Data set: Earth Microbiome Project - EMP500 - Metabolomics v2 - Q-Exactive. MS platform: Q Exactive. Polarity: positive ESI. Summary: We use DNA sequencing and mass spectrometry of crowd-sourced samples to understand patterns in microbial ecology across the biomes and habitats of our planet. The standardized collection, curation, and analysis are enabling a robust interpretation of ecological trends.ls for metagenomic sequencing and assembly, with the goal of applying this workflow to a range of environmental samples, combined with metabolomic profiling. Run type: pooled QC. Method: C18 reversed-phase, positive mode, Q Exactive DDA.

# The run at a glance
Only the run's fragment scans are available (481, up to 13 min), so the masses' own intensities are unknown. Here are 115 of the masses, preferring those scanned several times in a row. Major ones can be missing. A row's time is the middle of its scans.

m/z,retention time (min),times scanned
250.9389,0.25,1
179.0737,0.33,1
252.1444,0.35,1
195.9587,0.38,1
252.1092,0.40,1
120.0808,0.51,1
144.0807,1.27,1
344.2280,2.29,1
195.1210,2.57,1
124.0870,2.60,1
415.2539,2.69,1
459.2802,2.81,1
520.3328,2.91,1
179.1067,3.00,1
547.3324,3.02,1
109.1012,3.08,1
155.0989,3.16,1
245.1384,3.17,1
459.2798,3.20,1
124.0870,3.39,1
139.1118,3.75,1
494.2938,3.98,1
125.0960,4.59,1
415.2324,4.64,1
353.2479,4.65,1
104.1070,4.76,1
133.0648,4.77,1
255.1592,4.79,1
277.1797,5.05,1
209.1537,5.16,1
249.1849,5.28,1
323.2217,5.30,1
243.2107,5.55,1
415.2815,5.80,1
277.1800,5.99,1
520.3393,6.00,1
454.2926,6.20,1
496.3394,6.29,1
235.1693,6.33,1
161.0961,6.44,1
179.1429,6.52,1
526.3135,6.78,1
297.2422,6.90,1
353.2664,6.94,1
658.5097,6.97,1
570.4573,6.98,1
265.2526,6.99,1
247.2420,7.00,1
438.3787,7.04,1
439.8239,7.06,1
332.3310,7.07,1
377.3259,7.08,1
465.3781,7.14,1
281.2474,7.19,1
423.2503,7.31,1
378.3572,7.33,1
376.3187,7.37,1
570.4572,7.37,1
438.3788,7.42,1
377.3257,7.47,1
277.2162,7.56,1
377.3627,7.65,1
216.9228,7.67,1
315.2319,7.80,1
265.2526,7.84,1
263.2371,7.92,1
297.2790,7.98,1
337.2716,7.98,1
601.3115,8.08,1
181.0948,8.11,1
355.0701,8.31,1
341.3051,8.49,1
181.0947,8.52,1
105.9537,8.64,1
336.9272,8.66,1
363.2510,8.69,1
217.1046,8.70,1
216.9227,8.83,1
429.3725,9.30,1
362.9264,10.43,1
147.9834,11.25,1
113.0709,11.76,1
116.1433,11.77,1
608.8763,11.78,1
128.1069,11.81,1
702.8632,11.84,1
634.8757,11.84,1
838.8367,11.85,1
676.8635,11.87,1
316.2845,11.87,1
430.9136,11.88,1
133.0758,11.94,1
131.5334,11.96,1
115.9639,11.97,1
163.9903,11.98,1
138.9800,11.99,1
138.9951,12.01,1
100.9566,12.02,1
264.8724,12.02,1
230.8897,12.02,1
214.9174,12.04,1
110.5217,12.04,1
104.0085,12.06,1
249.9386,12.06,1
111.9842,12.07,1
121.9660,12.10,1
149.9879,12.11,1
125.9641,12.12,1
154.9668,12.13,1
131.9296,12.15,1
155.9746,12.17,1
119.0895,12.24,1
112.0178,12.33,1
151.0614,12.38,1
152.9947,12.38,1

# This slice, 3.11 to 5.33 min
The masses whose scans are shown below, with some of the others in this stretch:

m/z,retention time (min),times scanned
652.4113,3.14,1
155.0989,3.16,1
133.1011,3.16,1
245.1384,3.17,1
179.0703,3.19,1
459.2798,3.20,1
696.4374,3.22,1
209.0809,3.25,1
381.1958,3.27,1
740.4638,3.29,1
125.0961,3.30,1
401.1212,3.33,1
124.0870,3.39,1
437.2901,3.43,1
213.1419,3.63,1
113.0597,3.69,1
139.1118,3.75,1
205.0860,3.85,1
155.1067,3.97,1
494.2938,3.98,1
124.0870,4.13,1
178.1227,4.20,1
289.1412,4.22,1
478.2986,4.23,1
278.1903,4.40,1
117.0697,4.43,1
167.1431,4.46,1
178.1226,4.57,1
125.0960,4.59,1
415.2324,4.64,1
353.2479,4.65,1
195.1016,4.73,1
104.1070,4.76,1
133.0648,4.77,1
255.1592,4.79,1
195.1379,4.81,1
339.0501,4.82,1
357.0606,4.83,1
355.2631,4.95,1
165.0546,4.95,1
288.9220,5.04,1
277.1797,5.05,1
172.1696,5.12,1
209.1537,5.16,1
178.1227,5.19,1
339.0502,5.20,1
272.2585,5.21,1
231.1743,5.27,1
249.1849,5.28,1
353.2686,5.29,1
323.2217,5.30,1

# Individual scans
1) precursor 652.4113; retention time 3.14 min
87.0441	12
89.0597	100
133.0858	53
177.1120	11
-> Tentative: HO-PEG14-OH (C28H58O15, [M+NH4]+), OCCOCCOCCOCCOCCOCCOCCOCCOCCOCCOCCOCCOCCOCCO, or a close isomer.
Annotated peaks:
177.1120 C8H17O4+
133.0858 C6H13O3+
89.0597 C4H9O2+
87.0441 C4H7O2+

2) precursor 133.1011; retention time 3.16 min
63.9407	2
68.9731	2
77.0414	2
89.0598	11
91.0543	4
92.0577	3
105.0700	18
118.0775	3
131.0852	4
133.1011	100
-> Composition C10H13+; not identified further. (p = 1.00).
Structure candidates for C10H14O [M+H-H2O]+, most likely first:
p-Cymen-8-ol, Cc1ccc(C(C)(C)O)cc1 0.11
Cuminyl alcohol, CC(C)c1ccc(CO)cc1 0.05
not listed 0.84
Annotated peaks:
133.1011 C10H13+ (precursor)
118.0775 C9H10+•
105.0700 C8H9+
91.0543 C7H7+

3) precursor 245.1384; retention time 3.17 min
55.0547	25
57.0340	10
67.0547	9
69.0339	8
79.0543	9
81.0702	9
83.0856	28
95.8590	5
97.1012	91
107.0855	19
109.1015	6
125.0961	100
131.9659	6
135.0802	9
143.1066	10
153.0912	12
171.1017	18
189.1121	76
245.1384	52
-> Level 3: related to the [M+H]+ ion of Diethyl 2-methyl-3-oxosuccinate, CCOC(=O)C(=O)C(C)C(=O)OCC, with +C3H6 (+42.0470 Da). Formula C12H20O5, [M+H]+. Treat the relationship as a lead only.
Annotated peaks:
245.1384 C12H21O5+ (precursor)
189.1121 C9H17O4+
171.1017 C9H15O3+
153.0912 C9H13O2+
135.0802 C9H11O+
125.0961 C8H13O+
109.1015 C8H13+
107.0855 C8H11+
97.1012 C7H13+
83.0856 C6H11+
81.0702 C6H9+
79.0543 C6H7+
69.0339 C4H5O+
67.0547 C5H7+
57.0340 C3H5O+
55.0547 C4H7+

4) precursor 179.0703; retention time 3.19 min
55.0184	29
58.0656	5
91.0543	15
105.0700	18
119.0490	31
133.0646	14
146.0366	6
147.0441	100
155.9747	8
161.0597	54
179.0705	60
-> Putatively Coniferyl aldehyde (C10H10O3, [M+H]+): COc1cc(C=CC=O)ccc1O.
Annotated peaks:
179.0705 C10H11O3+ (precursor)
161.0597 C10H9O2+
147.0441 C9H7O2+ coumaroyl acylium
133.0646 C9H9O+
119.0490 C8H7O+
105.0700 C8H9+
91.0543 C7H7+ benzyl/tropylium
55.0184 C3H3O+

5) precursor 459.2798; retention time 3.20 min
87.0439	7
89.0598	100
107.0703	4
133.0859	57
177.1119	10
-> C20H42O11, seen as [M+H]+; assigned to decaethylene glycol, OCCOCCOCCOCCOCCOCCOCCOCCOCCOCCO. (p = 0.92).
Structure candidates for C20H42O11 [M+H]+, most likely first:
decaethylene glycol, OCCOCCOCCOCCOCCOCCOCCOCCOCCOCCO 0.92
not listed 0.08
Annotated peaks:
177.1119 C8H17O4+ (piece *CCOCCOCCOCCO)
133.0859 C6H13O3+ (piece *CCOCCOCCO)
89.0598 C4H9O2+ (piece *CCOCCO)
87.0439 C4H7O2+

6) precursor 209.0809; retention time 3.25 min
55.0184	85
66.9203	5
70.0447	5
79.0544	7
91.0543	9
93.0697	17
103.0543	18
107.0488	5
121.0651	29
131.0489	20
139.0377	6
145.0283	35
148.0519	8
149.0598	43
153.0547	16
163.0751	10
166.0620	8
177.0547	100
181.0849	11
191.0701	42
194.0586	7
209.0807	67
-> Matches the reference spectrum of Sinapaldehyde. Formula C11H12O4, ion [M+H]+, structure COc1cc(C=CC=O)cc(OC)c1O.
Annotated peaks:
209.0807 C11H13O4+ (precursor)
191.0701 C11H11O3+
177.0547 C10H9O3+ feruloyl acylium
153.0547 C8H9O3+ (piece *c1cc(OC)c(O)c(OC)c1)
149.0598 C9H9O2+
145.0283 C9H5O2+
131.0489 C9H7O+
121.0651 C8H9O+
107.0488 C7H7O+
103.0543 C8H7+
93.0697 C7H9+
91.0543 C7H7+ benzyl/tropylium
55.0184 C3H3O+

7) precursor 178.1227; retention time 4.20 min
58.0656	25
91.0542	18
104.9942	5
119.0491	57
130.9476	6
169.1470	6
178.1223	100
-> Composition C11H16NO+; not identified further. (p = 1.00).
Structure candidates for C11H16NO [M]+, most likely first:
(3-formylphenyl)methyl-trimethylazanium, C[N+](C)(C)Cc1cccc(C=O)c1 0.34
(2-formylphenyl)methyl-trimethylazanium, C[N+](C)(C)Cc1ccccc1C=O 0.27
trimethyl(phenacyl)azanium, C[N+](C)(C)CC(=O)c1ccccc1 0.16
(4-formylphenyl)methyl-trimethylazanium, C[N+](C)(C)Cc1ccc(C=O)cc1 0.04
not listed 0.19
Annotated peaks:
178.1223 C11H16NO+ (precursor)
119.0491 C8H7O+
91.0542 C7H7+
58.0656 C3H8N+

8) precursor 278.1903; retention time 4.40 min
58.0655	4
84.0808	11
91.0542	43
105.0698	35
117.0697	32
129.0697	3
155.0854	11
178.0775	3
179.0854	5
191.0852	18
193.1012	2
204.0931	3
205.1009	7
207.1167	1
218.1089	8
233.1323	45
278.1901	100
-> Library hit: Amitriptyline; C20H23N; [M+H]+; c12ccccc1CCc1ccccc1C2=CCCN(C)C.
Annotated peaks:
278.1901 C20H24N+ (precursor)
233.1323 C18H17+
218.1089 C17H14+•
207.1167 C16H15+ (piece *C=C1c2ccccc2CCc2ccccc21)
205.1009 C16H13+ (piece *C=C1c2ccccc2CCc2ccccc21)
193.1012 C15H13+
191.0852 C15H11+
179.0854 C14H11+
155.0854 C12H11+
129.0697 C10H9+
117.0697 C9H9+
105.0698 C8H9+
91.0542 C7H7+ benzyl/tropylium
84.0808 C5H10N+
58.0655 C3H8N+ dimethyliminium

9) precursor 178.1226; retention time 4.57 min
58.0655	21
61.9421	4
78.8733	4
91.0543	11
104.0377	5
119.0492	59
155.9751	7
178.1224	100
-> Composition C11H16NO+; not identified further. (p = 1.00).
Structure candidates for C11H16NO [M]+, most likely first:
(3-formylphenyl)methyl-trimethylazanium, C[N+](C)(C)Cc1cccc(C=O)c1 0.34
(2-formylphenyl)methyl-trimethylazanium, C[N+](C)(C)Cc1ccccc1C=O 0.27
trimethyl(phenacyl)azanium, C[N+](C)(C)CC(=O)c1ccccc1 0.16
(4-formylphenyl)methyl-trimethylazanium, C[N+](C)(C)Cc1ccc(C=O)cc1 0.04
not listed 0.19
Annotated peaks:
178.1224 C11H16NO+ (precursor)
119.0492 C8H7O+
91.0543 C7H7+
58.0655 C3H8N+

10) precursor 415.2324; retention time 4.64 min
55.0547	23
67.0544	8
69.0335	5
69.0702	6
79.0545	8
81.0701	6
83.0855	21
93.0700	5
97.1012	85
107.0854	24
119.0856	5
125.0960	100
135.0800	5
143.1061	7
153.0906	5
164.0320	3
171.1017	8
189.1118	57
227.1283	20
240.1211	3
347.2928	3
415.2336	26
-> Composition C21H35O8+; not identified further. (p = 0.94).
Annotated peaks:
415.2336 C21H35O8+ (precursor)
227.1283 C12H19O4+
189.1118 C9H17O4+
171.1017 C9H15O3+
153.0906 C9H13O2+
143.1061 C8H15O2+
135.0800 C9H11O+
125.0960 C8H13O+
119.0856 C9H11+
107.0854 C8H11+
97.1012 C7H13+
93.0700 C7H9+
83.0855 C6H11+
81.0701 C6H9+
79.0545 C6H7+
69.0702 C5H9+
69.0335 C4H5O+
67.0544 C5H7+
55.0547 C4H7+

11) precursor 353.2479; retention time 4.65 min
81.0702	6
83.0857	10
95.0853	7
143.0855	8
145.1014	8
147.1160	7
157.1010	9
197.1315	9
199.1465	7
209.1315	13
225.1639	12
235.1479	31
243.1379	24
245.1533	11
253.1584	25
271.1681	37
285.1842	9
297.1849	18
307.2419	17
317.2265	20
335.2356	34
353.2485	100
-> Composition C24H33O2+; not identified further. (p = 1.00).
Annotated peaks:
353.2485 C24H33O2+ (precursor)
317.2265 C24H29+
307.2419 C23H31+
297.1849 C20H25O2+
285.1842 C19H25O2+
271.1681 C18H23O2+
253.1584 C18H21O+
245.1533 C16H21O2+
243.1379 C16H19O2+
235.1479 C18H19+
225.1639 C17H21+
209.1315 C16H17+
197.1315 C15H17+
157.1010 C12H13+
147.1160 C11H15+
145.1014 C11H13+
143.0855 C11H11+
95.0853 C7H11+
83.0857 C6H11+
81.0702 C6H9+

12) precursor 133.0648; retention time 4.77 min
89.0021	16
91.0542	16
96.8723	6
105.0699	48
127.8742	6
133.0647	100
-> Likely formula C9H8O ([M+H]+, ion C9H9O+). (p = 0.90).
Structure candidates for C9H8O [M+H]+, most likely first:
bicyclo[3.2.2]nona-1(7),5,8-trien-2-one, O=C1CCc2ccc1cc2 0.05
cinnamaldehyde, O=CC=Cc1ccccc1 0.04
cyclonona-2,4,6,8-tetraen-1-one, O=C1C=CC=CC=CC=C1 0.03
not listed 0.88
Annotated peaks:
133.0647 C9H9O+ (precursor)
105.0699 C8H9+
91.0542 C7H7+

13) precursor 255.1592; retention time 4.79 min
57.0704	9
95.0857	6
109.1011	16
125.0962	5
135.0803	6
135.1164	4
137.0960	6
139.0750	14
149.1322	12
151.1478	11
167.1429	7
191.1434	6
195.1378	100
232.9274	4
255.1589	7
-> Likely formula C14H22O4 ([M+H]+, ion C14H23O4+). (p = 0.91).
Annotated peaks:
255.1589 C14H23O4+ (precursor)
195.1378 C12H19O2+
191.1434 C13H19O+
167.1429 C11H19O+
151.1478 C11H19+
149.1322 C11H17+
139.0750 C8H11O2+
137.0960 C9H13O+
135.0803 C9H11O+
125.0962 C8H13O+
109.1011 C8H13+
95.0857 C7H11+
57.0704 C4H9+

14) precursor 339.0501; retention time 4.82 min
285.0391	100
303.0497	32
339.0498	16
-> Ion formula probably C18H11O7+. (p = 0.89).
Annotated peaks:
339.0498 C18H11O7+ (precursor)
285.0391 C15H9O6+

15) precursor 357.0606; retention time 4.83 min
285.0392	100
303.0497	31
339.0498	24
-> Composition C18H13O8+; not identified further. (p = 1.00).
Annotated peaks:
339.0498 C18H11O7+
303.0497 C15H11O7+
285.0392 C15H9O6+

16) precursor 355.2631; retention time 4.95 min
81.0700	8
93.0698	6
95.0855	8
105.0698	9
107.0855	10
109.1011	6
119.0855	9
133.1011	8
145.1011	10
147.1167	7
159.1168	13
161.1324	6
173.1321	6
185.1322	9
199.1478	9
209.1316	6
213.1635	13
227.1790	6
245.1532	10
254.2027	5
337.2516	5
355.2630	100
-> Composition C24H35O2+; not identified further. (p = 1.00).
Annotated peaks:
355.2630 C24H35O2+ (precursor)
337.2516 C24H33O+
254.2027 C19H26+•
245.1532 C16H21O2+
227.1790 C17H23+
213.1635 C16H21+
209.1316 C16H17+
199.1478 C15H19+
185.1322 C14H17+
173.1321 C13H17+
161.1324 C12H17+
159.1168 C12H15+
147.1167 C11H15+
145.1011 C11H13+
133.1011 C10H13+
119.0855 C9H11+
109.1011 C8H13+
107.0855 C8H11+
105.0698 C8H9+
95.0855 C7H11+
93.0698 C7H9+
81.0700 C6H9+

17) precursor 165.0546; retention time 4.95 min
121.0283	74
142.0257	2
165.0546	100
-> Composition C9H9O3+; not identified further. (p = 0.97).
Annotated peaks:
165.0546 C9H9O3+ (precursor)
121.0283 C7H5O2+

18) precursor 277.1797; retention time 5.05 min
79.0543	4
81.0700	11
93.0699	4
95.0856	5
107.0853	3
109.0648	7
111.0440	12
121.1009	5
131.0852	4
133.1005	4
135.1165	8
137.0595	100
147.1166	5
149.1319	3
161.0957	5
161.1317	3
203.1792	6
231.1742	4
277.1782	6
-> Composition C17H25O3+; not identified further. (p = 1.00).
Annotated peaks:
277.1782 C17H25O3+ (precursor)
231.1742 C16H23O+
203.1792 C15H23+
161.0957 C11H13O+
147.1166 C11H15+
137.0595 C8H9O2+
135.1165 C10H15+
133.1005 C10H13+
121.1009 C9H13+
111.0440 C6H7O2+
109.0648 C7H9O+
95.0856 C7H11+
93.0699 C7H9+
81.0700 C6H9+

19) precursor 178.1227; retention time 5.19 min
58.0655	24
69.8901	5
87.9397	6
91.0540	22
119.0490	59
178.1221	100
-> Composition C11H16NO+; not identified further. (p = 1.00). Likely class: Benzene and substituted derivatives.
Structure candidates for C11H16NO [M]+, most likely first:
(3-formylphenyl)methyl-trimethylazanium, C[N+](C)(C)Cc1cccc(C=O)c1 0.34
(2-formylphenyl)methyl-trimethylazanium, C[N+](C)(C)Cc1ccccc1C=O 0.27
trimethyl(phenacyl)azanium, C[N+](C)(C)CC(=O)c1ccccc1 0.16
(4-formylphenyl)methyl-trimethylazanium, C[N+](C)(C)Cc1ccc(C=O)cc1 0.04
not listed 0.19
Annotated peaks:
178.1221 C11H16NO+ (precursor)
119.0490 C8H7O+
91.0540 C7H7+
58.0655 C3H8N+

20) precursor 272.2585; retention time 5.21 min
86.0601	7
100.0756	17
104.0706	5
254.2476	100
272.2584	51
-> Likely formula C16H33NO2 ([M+H]+, ion C16H34NO2+). (p = 0.80).
Structure candidates for C16H33NO2 [M+H]+, most likely first:
CCCCCCCCCCCCN1CCOC(O)C1 (in silico) 0.11
not listed 0.89
Annotated peaks:
272.2584 C16H34NO2+ (precursor)
254.2476 C16H32NO+
104.0706 C4H10NO2+
100.0756 C5H10NO+
86.0601 C4H8NO+

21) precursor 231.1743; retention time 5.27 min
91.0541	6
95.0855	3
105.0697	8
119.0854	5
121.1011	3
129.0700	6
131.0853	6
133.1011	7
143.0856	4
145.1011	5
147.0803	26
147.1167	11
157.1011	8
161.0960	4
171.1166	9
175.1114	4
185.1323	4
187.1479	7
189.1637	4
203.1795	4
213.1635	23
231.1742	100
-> Composition C16H23O+; not identified further. (p = 1.00).
Annotated peaks:
231.1742 C16H23O+ (precursor)
213.1635 C16H21+
203.1795 C15H23+
189.1637 C14H21+
187.1479 C14H19+
185.1323 C14H17+
175.1114 C12H15O+
171.1166 C13H15+
161.0960 C11H13O+
157.1011 C12H13+
147.1167 C11H15+
147.0803 C10H11O+
145.1011 C11H13+
143.0856 C11H11+
133.1011 C10H13+
131.0853 C10H11+
129.0700 C10H9+
121.1011 C9H13+
119.0854 C9H11+
105.0697 C8H9+
95.0855 C7H11+
91.0541 C7H7+

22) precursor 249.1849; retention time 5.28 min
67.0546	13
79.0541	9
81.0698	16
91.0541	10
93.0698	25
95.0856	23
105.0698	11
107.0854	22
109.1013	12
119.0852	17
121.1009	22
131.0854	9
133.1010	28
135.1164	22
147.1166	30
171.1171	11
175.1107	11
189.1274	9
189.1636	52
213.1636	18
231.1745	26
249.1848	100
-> Composition C16H25O2+; not identified further. (p = 1.00).
Annotated peaks:
249.1848 C16H25O2+ (precursor)
231.1745 C16H23O+
213.1636 C16H21+
189.1636 C14H21+
189.1274 C13H17O+
175.1107 C12H15O+
171.1171 C13H15+
147.1166 C11H15+
135.1164 C10H15+
133.1010 C10H13+
131.0854 C10H11+
121.1009 C9H13+
119.0852 C9H11+
109.1013 C8H13+
107.0854 C8H11+
105.0698 C8H9+
95.0856 C7H11+
93.0698 C7H9+
91.0541 C7H7+
81.0698 C6H9+
79.0541 C6H7+
67.0546 C5H7+

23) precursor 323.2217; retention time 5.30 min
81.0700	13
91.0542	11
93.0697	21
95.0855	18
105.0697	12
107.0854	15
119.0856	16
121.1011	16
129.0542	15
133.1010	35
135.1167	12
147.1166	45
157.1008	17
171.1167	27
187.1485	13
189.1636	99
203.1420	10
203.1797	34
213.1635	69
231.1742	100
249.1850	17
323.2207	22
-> Composition C19H31O4+; not identified further. (p = 1.00).
Annotated peaks:
323.2207 C19H31O4+ (precursor)
249.1850 C16H25O2+
231.1742 C16H23O+
213.1635 C16H21+
203.1797 C15H23+
203.1420 C14H19O+
189.1636 C14H21+
187.1485 C14H19+
171.1167 C13H15+
157.1008 C12H13+
147.1166 C11H15+
135.1167 C10H15+
133.1010 C10H13+
129.0542 C6H9O3+
121.1011 C9H13+
119.0856 C9H11+
107.0854 C8H11+
105.0697 C8H9+
95.0855 C7H11+
93.0697 C7H9+
91.0542 C7H7+
81.0700 C6H9+

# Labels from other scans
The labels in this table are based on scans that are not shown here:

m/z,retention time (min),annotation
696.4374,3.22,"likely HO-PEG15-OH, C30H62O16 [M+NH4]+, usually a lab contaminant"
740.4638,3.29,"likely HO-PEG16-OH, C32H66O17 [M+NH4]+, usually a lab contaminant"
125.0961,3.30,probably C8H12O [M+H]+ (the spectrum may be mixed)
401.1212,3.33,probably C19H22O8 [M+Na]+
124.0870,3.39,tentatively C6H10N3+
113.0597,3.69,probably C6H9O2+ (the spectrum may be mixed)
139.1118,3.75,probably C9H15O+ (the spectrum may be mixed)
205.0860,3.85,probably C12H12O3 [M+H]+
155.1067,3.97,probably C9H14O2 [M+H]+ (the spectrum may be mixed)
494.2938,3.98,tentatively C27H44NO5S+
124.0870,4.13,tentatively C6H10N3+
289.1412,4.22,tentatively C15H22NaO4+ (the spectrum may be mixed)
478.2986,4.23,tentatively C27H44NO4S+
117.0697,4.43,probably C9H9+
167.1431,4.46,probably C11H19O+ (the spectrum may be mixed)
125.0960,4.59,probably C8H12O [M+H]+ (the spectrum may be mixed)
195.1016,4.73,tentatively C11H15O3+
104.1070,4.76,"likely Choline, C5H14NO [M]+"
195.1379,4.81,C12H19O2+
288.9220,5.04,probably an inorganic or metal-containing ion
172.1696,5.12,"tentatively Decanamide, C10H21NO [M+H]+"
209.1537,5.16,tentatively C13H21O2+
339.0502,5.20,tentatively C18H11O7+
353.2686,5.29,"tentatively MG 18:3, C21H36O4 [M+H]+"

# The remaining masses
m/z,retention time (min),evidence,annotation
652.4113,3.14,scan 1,"tentatively HO-PEG14-OH or an isomer, C28H58O15 [M+NH4]+, usually a lab contaminant"
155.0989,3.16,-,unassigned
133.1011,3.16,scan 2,C10H13+
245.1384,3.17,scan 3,probably C12H20O5 [M+H]+
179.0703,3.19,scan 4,"putatively Coniferyl aldehyde, C10H10O3 [M+H]+"
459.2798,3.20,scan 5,"decaethylene glycol, C20H42O11 [M+H]+, usually a lab contaminant"
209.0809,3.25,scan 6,"putatively Sinapaldehyde, C11H12O4 [M+H]+"
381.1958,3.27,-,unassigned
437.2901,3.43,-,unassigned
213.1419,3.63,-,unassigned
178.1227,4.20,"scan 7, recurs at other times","C11H16NO+ (perhaps background, or a peak's tail)"
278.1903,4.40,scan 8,"putatively Amitriptyline, C20H23N [M+H]+"
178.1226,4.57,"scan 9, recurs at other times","C11H16NO+ (perhaps background, or a peak's tail)"
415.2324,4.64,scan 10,C21H35O8+
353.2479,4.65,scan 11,C24H33O2+
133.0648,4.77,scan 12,probably C9H8O [M+H]+
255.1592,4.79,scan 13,probably C14H22O4 [M+H]+
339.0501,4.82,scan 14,tentatively C18H11O7+
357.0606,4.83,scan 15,C18H13O8+
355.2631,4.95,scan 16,C24H35O2+
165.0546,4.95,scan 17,C9H9O3+
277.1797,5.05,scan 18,C17H25O3+
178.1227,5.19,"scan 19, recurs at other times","C11H16NO+ (perhaps background, or a peak's tail)"
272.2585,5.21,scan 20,probably C16H33NO2 [M+H]+
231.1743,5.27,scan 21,C16H23O+
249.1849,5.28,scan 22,C16H25O2+
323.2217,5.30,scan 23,C19H31O4+